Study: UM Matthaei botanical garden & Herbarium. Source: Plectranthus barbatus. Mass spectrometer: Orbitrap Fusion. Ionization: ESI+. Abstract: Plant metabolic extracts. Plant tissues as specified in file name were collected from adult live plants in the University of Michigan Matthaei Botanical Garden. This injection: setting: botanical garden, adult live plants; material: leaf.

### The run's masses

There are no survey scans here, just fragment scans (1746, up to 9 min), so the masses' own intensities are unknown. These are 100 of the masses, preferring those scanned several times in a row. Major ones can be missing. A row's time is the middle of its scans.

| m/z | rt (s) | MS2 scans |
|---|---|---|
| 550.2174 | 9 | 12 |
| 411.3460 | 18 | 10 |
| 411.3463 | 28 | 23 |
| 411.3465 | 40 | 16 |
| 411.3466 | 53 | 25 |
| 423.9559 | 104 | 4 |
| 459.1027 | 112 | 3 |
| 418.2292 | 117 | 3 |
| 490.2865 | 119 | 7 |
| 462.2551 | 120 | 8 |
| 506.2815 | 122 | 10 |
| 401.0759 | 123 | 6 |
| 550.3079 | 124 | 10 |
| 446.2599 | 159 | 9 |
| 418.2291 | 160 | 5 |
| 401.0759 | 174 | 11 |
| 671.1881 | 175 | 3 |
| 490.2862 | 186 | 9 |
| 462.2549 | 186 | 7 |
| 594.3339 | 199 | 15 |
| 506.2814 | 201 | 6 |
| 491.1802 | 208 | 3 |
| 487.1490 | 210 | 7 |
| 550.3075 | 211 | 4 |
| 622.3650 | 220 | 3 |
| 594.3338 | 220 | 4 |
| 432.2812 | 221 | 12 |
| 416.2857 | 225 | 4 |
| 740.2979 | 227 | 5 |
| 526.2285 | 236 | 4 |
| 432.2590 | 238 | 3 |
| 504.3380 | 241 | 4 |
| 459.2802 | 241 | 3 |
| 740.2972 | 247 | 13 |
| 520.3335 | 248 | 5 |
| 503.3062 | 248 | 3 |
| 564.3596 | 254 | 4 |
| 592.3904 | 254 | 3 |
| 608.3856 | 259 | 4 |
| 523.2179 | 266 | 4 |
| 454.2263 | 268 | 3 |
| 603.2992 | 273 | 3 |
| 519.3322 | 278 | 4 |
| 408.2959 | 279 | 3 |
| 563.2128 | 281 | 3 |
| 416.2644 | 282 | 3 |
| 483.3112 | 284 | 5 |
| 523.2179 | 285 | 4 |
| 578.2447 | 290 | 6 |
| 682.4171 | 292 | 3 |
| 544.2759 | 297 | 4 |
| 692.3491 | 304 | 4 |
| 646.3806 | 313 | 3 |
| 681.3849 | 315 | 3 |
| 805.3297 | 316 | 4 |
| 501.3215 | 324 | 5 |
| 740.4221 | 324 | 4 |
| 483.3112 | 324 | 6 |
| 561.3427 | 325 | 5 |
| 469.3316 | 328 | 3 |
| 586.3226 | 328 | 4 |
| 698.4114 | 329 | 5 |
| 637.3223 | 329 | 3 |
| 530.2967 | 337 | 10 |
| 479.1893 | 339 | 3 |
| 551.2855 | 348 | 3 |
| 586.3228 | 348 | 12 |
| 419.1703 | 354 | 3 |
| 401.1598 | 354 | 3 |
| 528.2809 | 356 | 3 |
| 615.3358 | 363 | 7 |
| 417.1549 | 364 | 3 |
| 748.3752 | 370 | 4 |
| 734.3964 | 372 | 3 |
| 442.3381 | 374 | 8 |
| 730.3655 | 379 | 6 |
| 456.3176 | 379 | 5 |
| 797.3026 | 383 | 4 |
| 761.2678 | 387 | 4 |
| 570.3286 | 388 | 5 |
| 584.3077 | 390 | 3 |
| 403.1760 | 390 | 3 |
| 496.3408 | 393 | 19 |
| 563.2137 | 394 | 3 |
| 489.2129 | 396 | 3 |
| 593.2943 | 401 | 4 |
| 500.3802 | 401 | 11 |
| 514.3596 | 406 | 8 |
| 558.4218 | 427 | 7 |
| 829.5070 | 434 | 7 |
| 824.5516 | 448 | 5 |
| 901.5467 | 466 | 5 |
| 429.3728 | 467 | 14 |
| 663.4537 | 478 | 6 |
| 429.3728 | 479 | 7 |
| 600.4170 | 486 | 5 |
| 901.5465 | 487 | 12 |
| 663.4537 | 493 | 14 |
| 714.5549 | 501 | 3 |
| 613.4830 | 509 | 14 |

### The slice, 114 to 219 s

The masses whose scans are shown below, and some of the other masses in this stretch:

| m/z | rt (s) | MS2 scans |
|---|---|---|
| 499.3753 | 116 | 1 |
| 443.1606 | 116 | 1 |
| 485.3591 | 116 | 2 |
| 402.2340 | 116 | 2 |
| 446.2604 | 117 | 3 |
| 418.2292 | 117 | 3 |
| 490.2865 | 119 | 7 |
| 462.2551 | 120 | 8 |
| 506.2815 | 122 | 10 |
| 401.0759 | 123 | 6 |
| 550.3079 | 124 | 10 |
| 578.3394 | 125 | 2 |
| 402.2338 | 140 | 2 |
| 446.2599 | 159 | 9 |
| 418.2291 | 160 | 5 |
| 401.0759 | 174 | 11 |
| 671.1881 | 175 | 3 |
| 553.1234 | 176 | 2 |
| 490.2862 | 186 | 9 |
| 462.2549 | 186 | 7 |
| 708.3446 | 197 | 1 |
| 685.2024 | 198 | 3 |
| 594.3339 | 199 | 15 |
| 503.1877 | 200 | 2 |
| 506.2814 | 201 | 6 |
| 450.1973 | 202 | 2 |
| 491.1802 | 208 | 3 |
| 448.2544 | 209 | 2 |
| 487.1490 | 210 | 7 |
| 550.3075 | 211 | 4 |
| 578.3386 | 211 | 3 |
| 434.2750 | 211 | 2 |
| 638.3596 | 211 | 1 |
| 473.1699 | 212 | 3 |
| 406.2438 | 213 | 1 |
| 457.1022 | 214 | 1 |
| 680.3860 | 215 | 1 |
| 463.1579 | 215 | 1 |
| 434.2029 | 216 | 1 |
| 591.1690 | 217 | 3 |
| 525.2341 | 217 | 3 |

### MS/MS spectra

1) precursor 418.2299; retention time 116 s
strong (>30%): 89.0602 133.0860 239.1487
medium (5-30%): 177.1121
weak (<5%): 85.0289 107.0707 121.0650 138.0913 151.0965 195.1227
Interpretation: Likely formula C16H32O11 ([M+NH4]+, ion C16H36NO11+).
Structure candidates for C16H32O11 [M+NH4]+, most likely first: OCCOCCOCCOCCOCCOC1OC(CO)C(O)C(O)C1O (in silico), p=20% | other, p=80%
Peaks: 89.0602 C4H9O2+ | 133.0860 C6H13O3+ | 177.1121 C8H17O4+ | 195.1227 C8H19O5+ | 239.1487 C10H23O6+

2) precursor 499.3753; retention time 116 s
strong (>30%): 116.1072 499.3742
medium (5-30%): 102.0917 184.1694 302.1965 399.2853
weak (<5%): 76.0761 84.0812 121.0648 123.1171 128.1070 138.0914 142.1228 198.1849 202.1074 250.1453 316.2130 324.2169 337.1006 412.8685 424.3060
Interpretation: Likely formula C27H50N2O6 ([M+H]+, ion C27H51N2O6+).
Peaks: 102.0917 C5H12NO+ | 116.1072 C6H14NO+ | 123.1171 C9H15+ | 142.1228 C8H16NO+ | 184.1694 C11H22NO+ | 198.1849 C12H24NO+ | 302.1965 C15H28NO5+ | 399.2853 C21H39N2O5+ | 499.3742 C27H51N2O6+ (precursor)

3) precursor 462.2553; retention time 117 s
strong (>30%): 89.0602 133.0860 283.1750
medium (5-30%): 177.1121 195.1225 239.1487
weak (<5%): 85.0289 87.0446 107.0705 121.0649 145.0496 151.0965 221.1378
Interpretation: Likely formula C18H36O12 ([M+NH4]+, ion C18H40NO12+). Likely class: Organooxygen compounds.
Structure candidates for C18H36O12 [M+NH4]+, most likely first: OCCOCCOCCOCCOCCOCCOC1OC(CO)C(O)C(O)C1O (in silico), p=20% | other, p=80%
Peaks: 89.0602 C4H9O2+ | 133.0860 C6H13O3+ | 177.1121 C8H17O4+ | 195.1225 C8H19O5+ | 239.1487 C10H23O6+ | 283.1750 C12H27O7+

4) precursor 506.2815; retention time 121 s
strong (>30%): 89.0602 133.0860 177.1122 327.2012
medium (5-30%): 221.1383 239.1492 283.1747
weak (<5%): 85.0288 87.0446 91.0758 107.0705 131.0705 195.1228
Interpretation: Likely formula C20H40O13 ([M+NH4]+, ion C20H44NO13+). Likely class: Organooxygen compounds.
Structure candidates for C20H40O13 [M+NH4]+, most likely first: OCCOCCOCCOCCOCCOCCOCCOC1OC(CO)C(O)C(O)C1O (in silico), p=20% | other, p=80%
Peaks: 89.0602 C4H9O2+ | 133.0860 C6H13O3+ | 177.1122 C8H17O4+ | 221.1383 C10H21O5+ | 239.1492 C10H23O6+ | 283.1747 C12H27O7+ | 327.2012 C14H31O8+

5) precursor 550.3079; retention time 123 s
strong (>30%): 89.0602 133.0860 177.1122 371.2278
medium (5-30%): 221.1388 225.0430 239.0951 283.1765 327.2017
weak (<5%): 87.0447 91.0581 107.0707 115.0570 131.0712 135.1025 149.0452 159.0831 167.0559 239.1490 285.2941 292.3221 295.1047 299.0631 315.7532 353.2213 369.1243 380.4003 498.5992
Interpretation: Likely formula C22H44O14 ([M+NH4]+, ion C22H48NO14+). Likely class: Organooxygen compounds.
Structure candidates for C22H44O14 [M+NH4]+, most likely first: OCCOCCOCCOCCOCCOCCOCCOCCOC1OC(CO)C(O)C(O)C1O (in silico), p=20% | other, p=80%
Peaks: 89.0602 C4H9O2+ | 133.0860 C6H13O3+ | 177.1122 C8H17O4+ | 221.1388 C10H21O5+ | 239.0951 C15H13NO2+• | 283.1765 C12H27O7+ | 327.2017 C14H31O8+ | 371.2278 C16H35O9+

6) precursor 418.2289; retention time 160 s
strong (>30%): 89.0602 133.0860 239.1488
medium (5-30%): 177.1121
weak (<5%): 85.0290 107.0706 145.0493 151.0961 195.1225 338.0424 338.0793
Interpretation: Likely formula C16H32O11 ([M+NH4]+, ion C16H36NO11+). Likely class: Organooxygen compounds.
Structure candidates for C16H32O11 [M+NH4]+, most likely first: OCCOCCOCCOCCOCCOC1OC(CO)C(O)C(O)C1O (in silico), p=20% | other, p=80%
Peaks: 89.0602 C4H9O2+ | 133.0860 C6H13O3+ | 177.1121 C8H17O4+ | 239.1488 C10H23O6+

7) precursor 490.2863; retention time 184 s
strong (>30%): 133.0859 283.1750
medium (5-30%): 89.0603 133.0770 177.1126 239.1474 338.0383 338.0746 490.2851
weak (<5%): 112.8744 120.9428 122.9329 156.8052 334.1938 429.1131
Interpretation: Tentative composition C20H44NO12+. The call may need more than this one scan.
Peaks: 89.0603 C4H9O2+ | 133.0859 C6H13O3+ | 177.1126 C8H17O4+ | 283.1750 C12H27O7+ | 490.2851 C20H44NO12+ (precursor)

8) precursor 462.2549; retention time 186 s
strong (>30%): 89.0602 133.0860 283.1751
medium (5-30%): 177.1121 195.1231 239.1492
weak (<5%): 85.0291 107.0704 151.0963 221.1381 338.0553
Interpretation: Likely formula C18H36O12 ([M+NH4]+, ion C18H40NO12+).
Structure candidates for C18H36O12 [M+NH4]+, most likely first: OCCOCCOCCOCCOCCOCCOC1OC(CO)C(O)C(O)C1O (in silico), p=20% | other, p=80%
Peaks: 89.0602 C4H9O2+ | 133.0860 C6H13O3+ | 177.1121 C8H17O4+ | 195.1231 C8H19O5+ | 239.1492 C10H23O6+ | 283.1751 C12H27O7+

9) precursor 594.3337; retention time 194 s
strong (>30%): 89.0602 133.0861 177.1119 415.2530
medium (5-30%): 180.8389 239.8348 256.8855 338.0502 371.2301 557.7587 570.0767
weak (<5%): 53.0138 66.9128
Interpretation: Likely formula C24H48O15 ([M+NH4]+, ion C24H52NO15+). Likely class: Organooxygen compounds.
Structure candidates for C24H48O15 [M+NH4]+, most likely first: OCCOCCOCCOCCOCCOCCOCCOCCOCCOC1OC(CO)C(O)C(O)C1O (in silico), p=21% | other, p=79%
Peaks: 89.0602 C4H9O2+ | 133.0861 C6H13O3+ | 177.1119 C8H17O4+ | 415.2530 C18H39O10+

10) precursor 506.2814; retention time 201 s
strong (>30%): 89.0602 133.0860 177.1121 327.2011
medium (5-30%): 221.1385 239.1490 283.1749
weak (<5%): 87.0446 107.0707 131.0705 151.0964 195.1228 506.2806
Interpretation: Likely formula C20H40O13 ([M+NH4]+, ion C20H44NO13+). Likely class: Organooxygen compounds.
Structure candidates for C20H40O13 [M+NH4]+, most likely first: OCCOCCOCCOCCOCCOCCOCCOC1OC(CO)C(O)C(O)C1O (in silico), p=20% | other, p=80%
Peaks: 89.0602 C4H9O2+ | 133.0860 C6H13O3+ | 177.1121 C8H17O4+ | 221.1385 C10H21O5+ | 239.1490 C10H23O6+ | 283.1749 C12H27O7+ | 327.2011 C14H31O8+ | 506.2806 C20H44NO13+ (precursor)

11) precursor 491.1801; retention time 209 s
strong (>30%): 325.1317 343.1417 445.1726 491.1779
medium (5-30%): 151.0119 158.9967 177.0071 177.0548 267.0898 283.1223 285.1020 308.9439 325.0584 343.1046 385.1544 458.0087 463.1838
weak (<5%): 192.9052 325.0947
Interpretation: No confident match or formula.

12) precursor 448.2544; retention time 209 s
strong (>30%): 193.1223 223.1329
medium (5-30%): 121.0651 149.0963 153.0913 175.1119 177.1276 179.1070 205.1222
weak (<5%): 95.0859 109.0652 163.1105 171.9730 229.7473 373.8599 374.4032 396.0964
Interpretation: Tentative composition C21H38NO9+.
Peaks: 95.0859 C7H11+ | 109.0652 C7H9O+ | 121.0651 C8H9O+ | 149.0963 C10H13O+ | 153.0913 C9H13O2+ | 175.1119 C12H15O+ | 177.1276 C12H17O+ | 179.1070 C11H15O2+ | 193.1223 C12H17O2+ | 205.1222 C13H17O2+ | 223.1329 C13H19O3+

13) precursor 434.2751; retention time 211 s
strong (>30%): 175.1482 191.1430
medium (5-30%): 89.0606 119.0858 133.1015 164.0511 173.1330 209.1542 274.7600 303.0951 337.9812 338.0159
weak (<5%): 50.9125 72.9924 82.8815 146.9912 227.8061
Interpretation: Tentative composition C21H40NO8+. Another ion of the same compound would help confirm this.
Peaks: 72.9924 C2HO3+ | 89.0606 C4H9O2+ | 119.0858 C9H11+ | 133.1015 C10H13+ | 173.1330 C13H17+ | 175.1482 C13H19+ | 191.1430 C13H19O+ | 209.1542 C13H21O2+

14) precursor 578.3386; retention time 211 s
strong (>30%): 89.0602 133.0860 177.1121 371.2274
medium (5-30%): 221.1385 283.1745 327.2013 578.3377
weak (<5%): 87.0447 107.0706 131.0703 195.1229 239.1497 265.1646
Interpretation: Tentative composition C24H52NO14+.
Peaks: 89.0602 C4H9O2+ | 133.0860 C6H13O3+ | 177.1121 C8H17O4+ | 221.1385 C10H21O5+ | 283.1745 C12H27O7+ | 327.2013 C14H31O8+ | 371.2274 C16H35O9+ | 578.3377 C24H52NO14+ (precursor)

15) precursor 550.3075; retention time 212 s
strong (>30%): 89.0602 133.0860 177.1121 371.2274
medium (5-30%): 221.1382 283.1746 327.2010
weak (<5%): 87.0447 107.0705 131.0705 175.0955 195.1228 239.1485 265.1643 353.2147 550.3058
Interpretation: Likely formula C22H44O14 ([M+NH4]+, ion C22H48NO14+).
Structure candidates for C22H44O14 [M+NH4]+, most likely first: OCCOCCOCCOCCOCCOCCOCCOCCOC1OC(CO)C(O)C(O)C1O (in silico), p=20% | other, p=80%
Peaks: 89.0602 C4H9O2+ | 133.0860 C6H13O3+ | 177.1121 C8H17O4+ | 221.1382 C10H21O5+ | 283.1746 C12H27O7+ | 327.2010 C14H31O8+ | 371.2274 C16H35O9+ | 550.3058 C22H48NO14+ (precursor)

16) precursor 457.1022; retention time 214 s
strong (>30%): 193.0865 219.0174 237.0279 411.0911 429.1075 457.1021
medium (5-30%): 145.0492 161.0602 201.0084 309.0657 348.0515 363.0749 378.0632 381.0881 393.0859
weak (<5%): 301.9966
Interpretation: Reads as metal adduct ion.

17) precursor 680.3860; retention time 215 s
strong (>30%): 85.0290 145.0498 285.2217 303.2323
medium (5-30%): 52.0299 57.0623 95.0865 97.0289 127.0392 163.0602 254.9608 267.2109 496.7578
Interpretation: Likely formula C32H54O14 ([M+NH4]+, ion C32H58NO14+).
Peaks: 85.0290 C4H5O2+ | 95.0865 C7H11+ | 97.0289 C5H5O2+ | 127.0392 C6H7O3+ | 145.0498 C6H9O4+ | 163.0602 C6H11O5+ | 267.2109 C20H27+ | 285.2217 C20H29O+ | 303.2323 C20H31O2+

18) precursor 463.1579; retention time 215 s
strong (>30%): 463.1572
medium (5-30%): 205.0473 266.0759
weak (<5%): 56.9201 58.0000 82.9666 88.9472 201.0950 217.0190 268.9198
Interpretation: Tentative composition C21H28NaO10+.
Peaks: 205.0473 C9H10NaO4+ | 266.0759 C11H15NaO6+• | 463.1572 C21H28NaO10+ (precursor)

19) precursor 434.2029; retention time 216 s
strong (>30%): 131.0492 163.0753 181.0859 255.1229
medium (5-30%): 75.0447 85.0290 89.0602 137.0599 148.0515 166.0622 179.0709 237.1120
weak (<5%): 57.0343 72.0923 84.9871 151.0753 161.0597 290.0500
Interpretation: [M+NH4]+ of C19H28O10; a weak lead is COc1cc(C=CCO)ccc1OC(CO)COC1OC(CO)C(O)C(O)C1O or something close to it.
Structure candidates for C19H28O10 [M+NH4]+, most likely first: COc1cc(C=CCO)ccc1OC(CO)COC1OC(CO)C(O)C(O)C1O, p=28% | COc1cc(C=CCOC(CO)COC2OC(CO)C(O)C(O)C2O)ccc1O, p=13% | other, p=59%
Peaks: 57.0343 C3H5O+ | 75.0447 C3H7O2+ | 85.0290 C4H5O2+ | 89.0602 C4H9O2+ | 131.0492 C9H7O+ | 137.0599 C8H9O2+ | 163.0753 C10H11O2+ | 179.0709 C10H11O3+ | 181.0859 C10H13O3+ | 237.1120 C13H17O4+ | 255.1229 C13H19O5+

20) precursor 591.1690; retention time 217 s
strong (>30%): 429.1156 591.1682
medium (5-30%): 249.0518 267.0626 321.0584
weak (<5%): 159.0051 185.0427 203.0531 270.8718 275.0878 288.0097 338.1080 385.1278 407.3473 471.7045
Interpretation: [M+Na]+ of C26H32O14; a weak lead is O=C(OCc1ccccc1)c1c(OC2OC(CO)C(O)C(O)C2O)cccc1OC1OC(CO)C(O)C(O)C1O or something close to it.
Structure candidates for C26H32O14 [M+Na]+, most likely first: O=C(OCc1ccccc1)c1c(OC2OC(CO)C(O)C(O)C2O)cccc1OC1OC(CO)C(O)C(O)C1O, p=23% | O=C(OCc1ccccc1)c1cccc(OC2OC(CO)C(O)C(O)C2O)c1OC1OC(CO)C(O)C(O)C1O, p=11% | other, p=66%
Peaks: 185.0427 C6H10NaO5+ | 249.0518 C14H10NaO3+ | 267.0626 C14H12NaO4+ | 321.0584 C13H14NaO8+ | 429.1156 C20H22NaO9+ | 591.1682 C26H32NaO14+ (precursor)

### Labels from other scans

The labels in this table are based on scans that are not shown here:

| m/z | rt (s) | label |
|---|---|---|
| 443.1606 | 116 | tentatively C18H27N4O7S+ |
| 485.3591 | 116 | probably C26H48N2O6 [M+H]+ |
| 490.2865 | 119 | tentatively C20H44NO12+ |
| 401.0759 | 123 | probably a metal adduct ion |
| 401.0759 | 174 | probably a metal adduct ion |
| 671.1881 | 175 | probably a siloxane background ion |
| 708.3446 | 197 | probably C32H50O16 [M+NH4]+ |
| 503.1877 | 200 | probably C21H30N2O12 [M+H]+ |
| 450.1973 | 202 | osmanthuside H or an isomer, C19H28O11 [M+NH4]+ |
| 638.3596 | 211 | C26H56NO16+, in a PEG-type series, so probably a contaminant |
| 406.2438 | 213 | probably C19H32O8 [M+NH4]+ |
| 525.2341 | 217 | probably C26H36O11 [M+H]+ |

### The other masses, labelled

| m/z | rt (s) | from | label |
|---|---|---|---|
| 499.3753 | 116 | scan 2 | probably C27H50N2O6 [M+H]+ |
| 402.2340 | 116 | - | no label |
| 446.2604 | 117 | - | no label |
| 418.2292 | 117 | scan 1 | probably C16H32O11 [M+NH4]+ |
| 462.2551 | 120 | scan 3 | probably C18H36O12 [M+NH4]+ |
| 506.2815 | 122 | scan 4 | probably C20H40O13 [M+NH4]+ |
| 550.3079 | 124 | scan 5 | probably C22H44O14 [M+NH4]+ |
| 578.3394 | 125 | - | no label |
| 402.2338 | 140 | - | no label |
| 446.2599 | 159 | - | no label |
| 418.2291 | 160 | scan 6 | probably C16H32O11 [M+NH4]+ |
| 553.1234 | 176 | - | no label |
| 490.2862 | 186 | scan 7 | tentatively C20H44NO12+ |
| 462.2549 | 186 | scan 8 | probably C18H36O12 [M+NH4]+, in a PEG-type series, so probably a contaminant |
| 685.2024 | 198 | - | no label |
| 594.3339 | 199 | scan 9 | probably C24H48O15 [M+NH4]+, in a PEG-type series, so probably a contaminant |
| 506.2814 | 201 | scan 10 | probably C20H40O13 [M+NH4]+, in a PEG-type series, so probably a contaminant |
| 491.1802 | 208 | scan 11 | no label |
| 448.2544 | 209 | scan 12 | tentatively C21H38NO9+ |
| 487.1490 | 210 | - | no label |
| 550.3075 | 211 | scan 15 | probably C22H44O14 [M+NH4]+, in a PEG-type series, so probably a contaminant |
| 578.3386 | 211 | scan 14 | tentatively C24H52NO14+ |
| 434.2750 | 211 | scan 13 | tentatively C21H40NO8+ |
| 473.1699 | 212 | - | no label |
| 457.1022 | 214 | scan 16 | probably a metal adduct ion |
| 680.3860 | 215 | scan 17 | probably C32H54O14 [M+NH4]+ |
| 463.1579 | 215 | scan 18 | tentatively C21H28NaO10+ |
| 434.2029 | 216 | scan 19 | tentatively COc1cc(C=CCO)ccc1OC(CO)COC1OC(CO)C(O)C(O)C1O or an isomer, C19H28O10 [M+NH4]+ |
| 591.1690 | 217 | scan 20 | tentatively O=C(OCc1ccccc1)c1c(OC2OC(CO)C(O)C(O)C2O)cccc1OC1OC(CO)C(O)C(O)C1O or an isomer, C26H32O14 [M+Na]+ |